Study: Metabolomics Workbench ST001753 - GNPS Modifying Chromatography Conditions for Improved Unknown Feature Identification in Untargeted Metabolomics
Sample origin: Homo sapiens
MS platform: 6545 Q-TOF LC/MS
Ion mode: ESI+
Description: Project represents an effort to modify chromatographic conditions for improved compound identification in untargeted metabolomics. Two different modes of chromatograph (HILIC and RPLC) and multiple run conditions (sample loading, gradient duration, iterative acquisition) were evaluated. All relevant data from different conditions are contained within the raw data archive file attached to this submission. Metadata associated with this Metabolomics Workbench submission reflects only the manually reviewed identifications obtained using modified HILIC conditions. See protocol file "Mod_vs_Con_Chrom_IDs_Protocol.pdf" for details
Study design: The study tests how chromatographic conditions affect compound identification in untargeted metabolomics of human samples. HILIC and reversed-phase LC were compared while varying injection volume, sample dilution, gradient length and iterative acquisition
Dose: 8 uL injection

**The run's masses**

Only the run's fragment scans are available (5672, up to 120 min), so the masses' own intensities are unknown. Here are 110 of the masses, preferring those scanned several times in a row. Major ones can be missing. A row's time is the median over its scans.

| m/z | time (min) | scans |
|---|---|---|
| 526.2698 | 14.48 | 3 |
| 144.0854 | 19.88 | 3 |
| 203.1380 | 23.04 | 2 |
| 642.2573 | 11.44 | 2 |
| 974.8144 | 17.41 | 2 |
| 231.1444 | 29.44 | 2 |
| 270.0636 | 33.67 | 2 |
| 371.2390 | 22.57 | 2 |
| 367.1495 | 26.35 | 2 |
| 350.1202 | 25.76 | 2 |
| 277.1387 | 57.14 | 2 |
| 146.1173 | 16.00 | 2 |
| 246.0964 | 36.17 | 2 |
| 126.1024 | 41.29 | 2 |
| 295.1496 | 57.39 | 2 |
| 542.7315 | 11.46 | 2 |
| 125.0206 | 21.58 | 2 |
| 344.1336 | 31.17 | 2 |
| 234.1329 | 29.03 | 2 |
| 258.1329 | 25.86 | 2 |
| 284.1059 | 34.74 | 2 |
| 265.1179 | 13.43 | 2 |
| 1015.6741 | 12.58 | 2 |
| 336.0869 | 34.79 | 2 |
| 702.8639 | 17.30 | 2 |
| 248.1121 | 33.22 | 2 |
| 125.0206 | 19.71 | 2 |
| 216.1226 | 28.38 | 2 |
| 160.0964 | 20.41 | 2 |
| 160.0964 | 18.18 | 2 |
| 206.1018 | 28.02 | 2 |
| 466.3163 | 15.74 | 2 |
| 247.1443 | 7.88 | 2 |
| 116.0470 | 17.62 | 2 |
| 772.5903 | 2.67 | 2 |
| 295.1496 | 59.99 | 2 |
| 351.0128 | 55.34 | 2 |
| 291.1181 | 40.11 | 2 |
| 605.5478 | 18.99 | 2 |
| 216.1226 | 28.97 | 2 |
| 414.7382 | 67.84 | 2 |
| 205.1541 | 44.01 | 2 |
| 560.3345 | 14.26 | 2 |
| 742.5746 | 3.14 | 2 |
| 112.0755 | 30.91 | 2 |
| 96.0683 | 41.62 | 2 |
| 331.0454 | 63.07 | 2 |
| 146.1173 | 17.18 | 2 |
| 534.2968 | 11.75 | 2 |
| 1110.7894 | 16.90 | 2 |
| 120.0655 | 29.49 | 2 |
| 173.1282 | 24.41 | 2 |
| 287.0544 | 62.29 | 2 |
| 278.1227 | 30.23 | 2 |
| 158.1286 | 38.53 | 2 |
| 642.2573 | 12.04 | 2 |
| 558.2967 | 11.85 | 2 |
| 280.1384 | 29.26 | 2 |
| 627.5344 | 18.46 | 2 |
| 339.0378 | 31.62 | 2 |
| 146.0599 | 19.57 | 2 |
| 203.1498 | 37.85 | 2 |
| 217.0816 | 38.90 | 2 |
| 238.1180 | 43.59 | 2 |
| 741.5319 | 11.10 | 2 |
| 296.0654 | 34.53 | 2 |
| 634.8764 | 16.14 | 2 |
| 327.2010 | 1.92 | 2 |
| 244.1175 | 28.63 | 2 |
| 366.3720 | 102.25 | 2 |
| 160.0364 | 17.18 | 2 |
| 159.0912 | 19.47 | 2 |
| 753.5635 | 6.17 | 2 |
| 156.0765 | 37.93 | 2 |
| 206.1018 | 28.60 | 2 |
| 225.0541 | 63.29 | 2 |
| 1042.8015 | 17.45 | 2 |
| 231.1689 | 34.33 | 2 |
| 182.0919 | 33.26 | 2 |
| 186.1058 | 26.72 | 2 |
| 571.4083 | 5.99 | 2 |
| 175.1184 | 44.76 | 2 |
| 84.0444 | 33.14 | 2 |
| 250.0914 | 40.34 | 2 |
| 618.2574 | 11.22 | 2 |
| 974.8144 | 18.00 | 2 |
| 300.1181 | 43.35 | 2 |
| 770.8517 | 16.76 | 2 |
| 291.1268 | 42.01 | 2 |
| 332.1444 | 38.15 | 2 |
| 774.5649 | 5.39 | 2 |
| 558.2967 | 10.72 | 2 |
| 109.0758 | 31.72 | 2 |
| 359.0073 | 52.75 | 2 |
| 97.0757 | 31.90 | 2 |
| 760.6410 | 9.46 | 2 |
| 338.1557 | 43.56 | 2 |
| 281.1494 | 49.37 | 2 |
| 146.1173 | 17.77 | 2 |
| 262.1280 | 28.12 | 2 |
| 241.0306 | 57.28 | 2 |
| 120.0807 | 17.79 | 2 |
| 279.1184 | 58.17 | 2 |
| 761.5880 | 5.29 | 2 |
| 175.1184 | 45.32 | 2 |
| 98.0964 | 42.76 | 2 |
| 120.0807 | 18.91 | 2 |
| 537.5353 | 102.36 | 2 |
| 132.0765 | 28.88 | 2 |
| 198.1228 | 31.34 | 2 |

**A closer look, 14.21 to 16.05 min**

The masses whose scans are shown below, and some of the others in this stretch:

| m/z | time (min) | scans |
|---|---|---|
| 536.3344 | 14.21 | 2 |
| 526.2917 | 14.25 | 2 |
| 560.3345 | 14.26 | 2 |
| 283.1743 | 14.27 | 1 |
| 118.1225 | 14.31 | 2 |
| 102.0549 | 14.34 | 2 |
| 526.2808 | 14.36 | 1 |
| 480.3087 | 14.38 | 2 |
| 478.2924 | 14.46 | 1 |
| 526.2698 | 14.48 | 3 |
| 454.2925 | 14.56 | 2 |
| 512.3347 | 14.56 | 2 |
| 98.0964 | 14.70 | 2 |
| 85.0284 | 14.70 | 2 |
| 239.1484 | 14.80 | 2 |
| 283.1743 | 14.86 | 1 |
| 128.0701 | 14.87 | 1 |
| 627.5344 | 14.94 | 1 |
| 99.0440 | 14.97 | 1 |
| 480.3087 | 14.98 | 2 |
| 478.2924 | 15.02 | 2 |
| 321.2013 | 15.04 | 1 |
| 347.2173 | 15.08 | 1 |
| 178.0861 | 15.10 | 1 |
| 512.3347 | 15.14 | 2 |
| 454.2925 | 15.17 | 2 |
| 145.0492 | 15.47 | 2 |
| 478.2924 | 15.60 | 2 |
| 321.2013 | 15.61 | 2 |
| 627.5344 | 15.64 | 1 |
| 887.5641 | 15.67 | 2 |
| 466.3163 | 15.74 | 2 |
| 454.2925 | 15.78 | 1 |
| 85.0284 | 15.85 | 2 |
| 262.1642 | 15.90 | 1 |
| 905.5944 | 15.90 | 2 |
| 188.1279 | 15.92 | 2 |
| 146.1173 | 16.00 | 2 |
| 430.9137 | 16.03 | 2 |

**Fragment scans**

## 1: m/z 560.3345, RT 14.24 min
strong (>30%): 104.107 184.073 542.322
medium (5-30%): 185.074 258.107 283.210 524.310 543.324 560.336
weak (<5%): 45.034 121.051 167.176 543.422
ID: Probably LPC 20:4;O, C28H50NO8P, as [M+H]+.
Assigned peaks:
  45.034 C2H5O+
  104.107 C5H14NO+
  184.073 C5H15NO4P+
  524.310 C28H47NO6P+
  542.322 C28H49NO7P+
  560.336 precursor

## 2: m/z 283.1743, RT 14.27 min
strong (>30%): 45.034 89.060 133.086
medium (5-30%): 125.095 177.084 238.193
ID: [M+H]+ of C12H26O7; best candidate, uncertain: Hexaethylene glycol, OCCOCCOCCOCCOCCOCCO. Likely class: Organooxygen compounds.
Assigned peaks:
  45.034 C2H5O+
  89.060 C4H9O2+
  133.086 C6H13O3+
Chance of each structure for C12H26O7 [M+H]+:
  Hexaethylene glycol, OCCOCCOCCOCCOCCOCCO, p=68%
  other, p=32%

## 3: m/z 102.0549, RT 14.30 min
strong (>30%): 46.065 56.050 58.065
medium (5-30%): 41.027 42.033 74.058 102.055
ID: Ion C4H8NO2+, likely [M+H]+ of C4H7NO2; structure open.
Assigned peaks:
  42.033 C2H4N+
  46.065 C2H8N+
  56.050 C3H6N+
  58.065 C3H8N+
  102.055 precursor
Chance of each structure for C4H7NO2 [M+H]+:
  3-(dimethylamino)oxiran-2-one, CN(C)C1OC1=O, p=10%
  1-methylaziridine-2-carboxylic acid, CN1CC1C(=O)O, p=7%
  other, p=83%

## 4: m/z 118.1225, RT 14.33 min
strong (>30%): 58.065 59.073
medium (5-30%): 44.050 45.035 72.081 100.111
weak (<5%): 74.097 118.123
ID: [M+H]+ of C6H15NO, probably N,N-Diethylethanolamine, CCN(CC)CCO. Likely class: Organonitrogen compounds.
Assigned peaks:
  44.050 C2H6N+
  58.065 C3H8N+
  72.081 C4H10N+
  100.111 C6H14N+
  118.123 precursor
Chance of each structure for C6H15NO [M+H]+:
  N,N-Diethylethanolamine, CCN(CC)CCO, p=80%
  other, p=20%

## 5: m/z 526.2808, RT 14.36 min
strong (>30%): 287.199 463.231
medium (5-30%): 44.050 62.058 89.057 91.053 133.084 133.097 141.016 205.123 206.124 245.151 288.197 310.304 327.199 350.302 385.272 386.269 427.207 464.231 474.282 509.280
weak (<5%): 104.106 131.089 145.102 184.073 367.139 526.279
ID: Small ions: 133.097 C5H13N2O2+, 44.050 C2H6N+.

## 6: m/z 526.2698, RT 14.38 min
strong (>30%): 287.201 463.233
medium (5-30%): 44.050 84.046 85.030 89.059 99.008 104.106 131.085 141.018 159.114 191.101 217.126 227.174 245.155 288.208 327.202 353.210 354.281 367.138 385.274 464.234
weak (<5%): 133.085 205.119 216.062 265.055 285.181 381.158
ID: Small ions: 131.085 C10H11+, 104.106 C5H14NO+, 99.008 C4H3O3+, 89.059 C4H9O2+, 44.050 C2H6N+.

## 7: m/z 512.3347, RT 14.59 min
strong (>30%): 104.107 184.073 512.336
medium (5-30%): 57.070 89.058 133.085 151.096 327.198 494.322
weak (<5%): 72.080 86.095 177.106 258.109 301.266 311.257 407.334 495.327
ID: Tentatively the lipid LPC 16:0;O (C24H50NO8P, [M+H]+).
Assigned peaks:
  57.070 C4H9+
  72.080 C4H10N+
  104.107 C5H14NO+
  133.085 C6H13O3+
  151.096 C6H15O4+
  184.073 C5H15NO4P+
  311.257 C19H35O3+
  494.322 C24H49NO7P+
  512.336 precursor

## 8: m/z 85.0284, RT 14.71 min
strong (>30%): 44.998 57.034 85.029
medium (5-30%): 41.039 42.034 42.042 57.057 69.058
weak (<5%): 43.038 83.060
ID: Tentative composition C4H5O2+. Possibly formed in the source.
Assigned peaks:
  41.039 C3H5+
  44.998 CHO2+
  57.034 C3H5O+
  85.029 precursor

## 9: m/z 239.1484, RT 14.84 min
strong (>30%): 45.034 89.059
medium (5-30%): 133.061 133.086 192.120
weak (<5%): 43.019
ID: Likely pentaethylene glycol, OCCOCCOCCOCCOCCO or a close isomer (C10H22O6, [M+H]+). Likely class: Organooxygen compounds.
Assigned peaks:
  45.034 C2H5O+
  89.059 C4H9O2+
  133.086 C6H13O3+
Chance of each structure for C10H22O6 [M+H]+:
  pentaethylene glycol, OCCOCCOCCOCCOCCO, p=33%
  other, p=67%

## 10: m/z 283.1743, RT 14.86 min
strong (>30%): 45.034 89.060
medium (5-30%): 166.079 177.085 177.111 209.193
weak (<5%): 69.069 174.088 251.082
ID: [M+H]+ of C12H26O7; best candidate, uncertain: Hexaethylene glycol, OCCOCCOCCOCCOCCOCCO. Likely class: Organooxygen compounds.
Assigned peaks:
  45.034 C2H5O+
  69.069 C5H9+
  89.060 C4H9O2+
  177.111 C8H17O4+
Chance of each structure for C12H26O7 [M+H]+:
  Hexaethylene glycol, OCCOCCOCCOCCOCCOCCO, p=67%
  other, p=33%

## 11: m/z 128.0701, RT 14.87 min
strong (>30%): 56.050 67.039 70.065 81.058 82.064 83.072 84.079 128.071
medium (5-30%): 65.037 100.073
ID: [M+H]+ of C6H9NO2; best candidate, uncertain: O=C(O)C1=NCCCC1. Likely class: Carboxylic acids and derivatives.
Assigned peaks:
  56.050 C3H6N+
  70.065 C4H8N+
  82.064 C5H8N+
  128.071 precursor
Chance of each structure for C6H9NO2 [M+H]+:
  O=C(O)C1=NCCCC1, p=59%
  other, p=41%

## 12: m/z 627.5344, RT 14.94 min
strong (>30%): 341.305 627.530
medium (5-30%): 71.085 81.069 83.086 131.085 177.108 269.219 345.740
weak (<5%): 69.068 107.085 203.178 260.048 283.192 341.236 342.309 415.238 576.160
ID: Tentative composition C41H71O4+. This scan alone may not settle the call.
Assigned peaks:
  71.085 C5H11+
  81.069 C6H9+
  83.086 C6H11+
  131.085 C10H11+
  203.178 C15H23+
  341.305 C21H41O3+
  627.530 precursor

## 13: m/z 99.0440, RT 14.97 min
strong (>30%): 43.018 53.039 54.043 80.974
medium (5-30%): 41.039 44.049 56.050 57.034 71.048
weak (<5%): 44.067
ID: Ion C5H7O2+, likely [M+H]+ of C5H6O2; structure open.
Assigned peaks:
  41.039 C3H5+
  43.018 C2H3O+
  53.039 C4H5+
  57.034 C3H5O+
  71.048 C4H7O+
Chance of each structure for C5H6O2 [M+H]+:
  1,3-Cyclopentanedione, O=C1CCC(=O)C1, p=15%
  Furfuryl alcohol, OCc1ccco1, p=5%
  prop-2-ynyl acetate, C#CCOC(C)=O, p=4%
  pent-4-ynoic acid, C#CCCC(=O)O, p=4%
  other, p=72%

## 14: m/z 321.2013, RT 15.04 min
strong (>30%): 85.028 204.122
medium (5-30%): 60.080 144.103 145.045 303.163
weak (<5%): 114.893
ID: Tentative composition C14H29N2O6+.
Assigned peaks:
  60.080 C3H10N+
  85.028 C4H5O2+
  204.122 C9H18NO4+

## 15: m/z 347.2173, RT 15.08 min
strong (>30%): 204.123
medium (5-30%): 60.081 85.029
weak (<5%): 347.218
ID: Composition C16H31N2O6+; not identified further.
Assigned peaks:
  60.081 C3H10N+
  85.029 C4H5O2+
  204.123 C9H18NO4+
  347.218 precursor

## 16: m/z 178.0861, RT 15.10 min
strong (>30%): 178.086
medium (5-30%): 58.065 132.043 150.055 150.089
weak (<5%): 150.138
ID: Ion C10H12NO2+, likely [M+H]+ of C10H11NO2; structure open.
Assigned peaks:
  58.065 C3H8N+
  132.043 C8H6NO+
  150.055 C8H8NO2+
  178.086 precursor
Chance of each structure for C10H11NO2 [M+H]+:
  7-ethoxy-1,3-dihydroindol-2-one, CCOc1cccc2c1NC(=O)C2, p=6%
  4-ethoxy-2-methylfuro[3,2-c]pyridine, CCOc1nccc2oc(C)cc12, p=4%
  ethyl (E)-3-pyridin-3-ylprop-2-enoate, CCOC(=O)C=Cc1cccnc1, p=3%
  other, p=87%

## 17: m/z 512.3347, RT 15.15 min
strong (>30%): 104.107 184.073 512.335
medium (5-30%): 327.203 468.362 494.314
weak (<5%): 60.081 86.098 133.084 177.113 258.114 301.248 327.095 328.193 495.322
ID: Tentatively the lipid LPC 16:0;O (C24H50NO8P, [M+H]+). This ion alone may not settle the call.
Assigned peaks:
  60.081 C3H10N+
  104.107 C5H14NO+
  184.073 C5H15NO4P+
  512.335 precursor

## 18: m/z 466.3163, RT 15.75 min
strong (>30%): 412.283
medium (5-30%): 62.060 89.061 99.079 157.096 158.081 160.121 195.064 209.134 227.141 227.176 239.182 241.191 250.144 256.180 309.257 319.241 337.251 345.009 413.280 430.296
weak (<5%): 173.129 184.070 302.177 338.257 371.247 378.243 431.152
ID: glycocholic acid, CC(CCC(=O)NCC(=O)O)C1CCC2C3C(O)CC4CC(O)CCC4(C)C3CC(O)C12C or a close isomer (C26H43NO6, [M+H]+). Likely class: Steroids and steroid derivatives.
Assigned peaks:
  62.060 C2H8NO+
  158.081 C7H12NO3+
  195.064 C10H11O4+
  250.144 C14H20NO3+
  309.257 C23H33+
  319.241 C24H31+
  337.251 C24H33O+
  378.243 C25H32NO2+
  412.283 C26H38NO3+
  430.296 C26H40NO4+
Chance of each structure for C26H43NO6 [M+H]+:
  glycocholic acid, CC(CCC(=O)NCC(=O)O)C1CCC2C3C(O)CC4CC(O)CCC4(C)C3CC(O)C12C, p=17%
  CC(CCC(=O)NCC(=O)O)C1CCC2C3(O)CCC4CC(O)CCC4(C)C3CC(O)C12C, p=12%
  glycohyocholic acid, CC(CCC(=O)NCC(=O)O)C1CCC2C3C(O)C(O)C4CC(O)CCC4(C)C3CCC12C, p=5%
  CC(CCC(=O)NCC(=O)O)C1CCC2C3CC(O)C4(O)CC(O)CCC4(C)C3CCC12C, p=4%
  CC(CCC(=O)NCC(=O)O)C1CCC2C3CC(O)C4C(O)CCCC4(C)C3CC(O)C12C, p=4%
  other, p=58%

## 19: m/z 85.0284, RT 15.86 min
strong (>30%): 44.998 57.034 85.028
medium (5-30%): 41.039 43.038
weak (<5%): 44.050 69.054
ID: Composition C4H5O2+; not identified further. This ion alone may not settle the call.
Assigned peaks:
  41.039 C3H5+
  44.998 CHO2+
  57.034 C3H5O+
  85.028 precursor

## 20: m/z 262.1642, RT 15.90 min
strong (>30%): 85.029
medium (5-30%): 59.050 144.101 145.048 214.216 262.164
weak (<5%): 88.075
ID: CAR 5:0;O, C12H23NO5, [M+H]+; acylcarnitine by its class-specific fragments.
Assigned peaks:
  59.050 C3H7O+
  85.029 C4H5O2+
  145.048 C6H9O4+
  262.164 precursor

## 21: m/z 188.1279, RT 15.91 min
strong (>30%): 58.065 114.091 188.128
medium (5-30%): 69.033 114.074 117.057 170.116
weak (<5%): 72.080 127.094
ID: Composition C9H18NO3+; not identified further.
Assigned peaks:
  58.065 C3H8N+
  69.033 C4H5O+
  72.080 C4H10N+
  114.091 C6H12NO+
  188.128 precursor

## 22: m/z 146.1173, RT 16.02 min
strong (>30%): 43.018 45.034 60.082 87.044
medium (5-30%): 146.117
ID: Ion C7H16NO2+, likely [M]+ of C7H16NO2; structure open.
Assigned peaks:
  43.018 C2H3O+
  45.034 C2H5O+
  60.082 C3H10N+
  87.044 C4H7O2+
  146.117 precursor
Chance of each structure for C7H16NO2 [M]+:
  Deoxycarnitine, C[N+](C)(C)CCCC(=O)O, p=50%
  Acetylcholine, CC(=O)OCC[N+](C)(C)C, p=10%
  other, p=40%

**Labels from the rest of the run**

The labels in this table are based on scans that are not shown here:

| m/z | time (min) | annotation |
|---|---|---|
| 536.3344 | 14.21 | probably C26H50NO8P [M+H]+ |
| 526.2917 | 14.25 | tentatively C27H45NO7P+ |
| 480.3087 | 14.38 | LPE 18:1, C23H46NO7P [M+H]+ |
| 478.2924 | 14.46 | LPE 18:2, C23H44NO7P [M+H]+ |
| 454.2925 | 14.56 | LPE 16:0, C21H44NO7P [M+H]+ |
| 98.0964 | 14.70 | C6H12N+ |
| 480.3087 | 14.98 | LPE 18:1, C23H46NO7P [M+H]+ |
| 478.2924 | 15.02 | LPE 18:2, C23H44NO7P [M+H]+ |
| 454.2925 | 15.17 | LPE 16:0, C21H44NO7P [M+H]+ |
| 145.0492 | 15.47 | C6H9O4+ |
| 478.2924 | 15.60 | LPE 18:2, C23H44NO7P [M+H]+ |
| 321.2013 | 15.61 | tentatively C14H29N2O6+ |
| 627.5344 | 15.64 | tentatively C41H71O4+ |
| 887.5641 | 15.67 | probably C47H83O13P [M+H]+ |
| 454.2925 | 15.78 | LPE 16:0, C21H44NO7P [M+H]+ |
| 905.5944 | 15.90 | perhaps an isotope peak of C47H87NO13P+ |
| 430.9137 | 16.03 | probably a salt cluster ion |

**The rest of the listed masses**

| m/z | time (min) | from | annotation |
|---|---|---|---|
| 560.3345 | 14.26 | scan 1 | likely LPC 20:4;O, C28H50NO8P [M+H]+ |
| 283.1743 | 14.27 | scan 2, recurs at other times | tentatively Hexaethylene glycol, C12H26O7 [M+H]+, usually a lab contaminant (perhaps background, or a peak's tail) |
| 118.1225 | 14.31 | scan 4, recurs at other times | likely N,N-Diethylethanolamine, C6H15NO [M+H]+, usually a lab contaminant (perhaps background, or a peak's tail) |
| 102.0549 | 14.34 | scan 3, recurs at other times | probably C4H7NO2 [M+H]+ (perhaps background, or a peak's tail) |
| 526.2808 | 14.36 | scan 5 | not assigned |
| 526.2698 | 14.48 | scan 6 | not assigned |
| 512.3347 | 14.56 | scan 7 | tentatively LPC 16:0;O, C24H50NO8P [M+H]+ |
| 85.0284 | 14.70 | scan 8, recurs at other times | tentatively C4H5O2+ (perhaps background, or a peak's tail) |
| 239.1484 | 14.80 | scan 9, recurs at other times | likely pentaethylene glycol or an isomer, C10H22O6 [M+H]+, usually a lab contaminant (perhaps background, or a peak's tail) |
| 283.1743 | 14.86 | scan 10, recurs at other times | tentatively Hexaethylene glycol, C12H26O7 [M+H]+, usually a lab contaminant (perhaps background, or a peak's tail) |
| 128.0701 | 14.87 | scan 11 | tentatively O=C(O)C1=NCCCC1, C6H9NO2 [M+H]+ |
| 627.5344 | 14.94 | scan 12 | tentatively C41H71O4+ |
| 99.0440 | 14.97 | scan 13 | probably C5H6O2 [M+H]+ |
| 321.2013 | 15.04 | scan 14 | tentatively C14H29N2O6+ |
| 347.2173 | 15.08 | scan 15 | C16H31N2O6+ |
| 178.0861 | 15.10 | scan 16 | probably C10H11NO2 [M+H]+ |
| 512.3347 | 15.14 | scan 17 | tentatively LPC 16:0;O, C24H50NO8P [M+H]+ |
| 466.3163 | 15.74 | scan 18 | glycocholic acid or an isomer, C26H43NO6 [M+H]+ |
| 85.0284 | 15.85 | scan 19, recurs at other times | probably C4H5O2+ (perhaps background, or a peak's tail) |
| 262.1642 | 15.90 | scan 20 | CAR 5:0;O, C12H23NO5 [M+H]+ |
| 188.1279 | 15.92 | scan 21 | C9H18NO3+ |
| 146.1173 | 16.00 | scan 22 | probably C7H16NO2 [M]+ |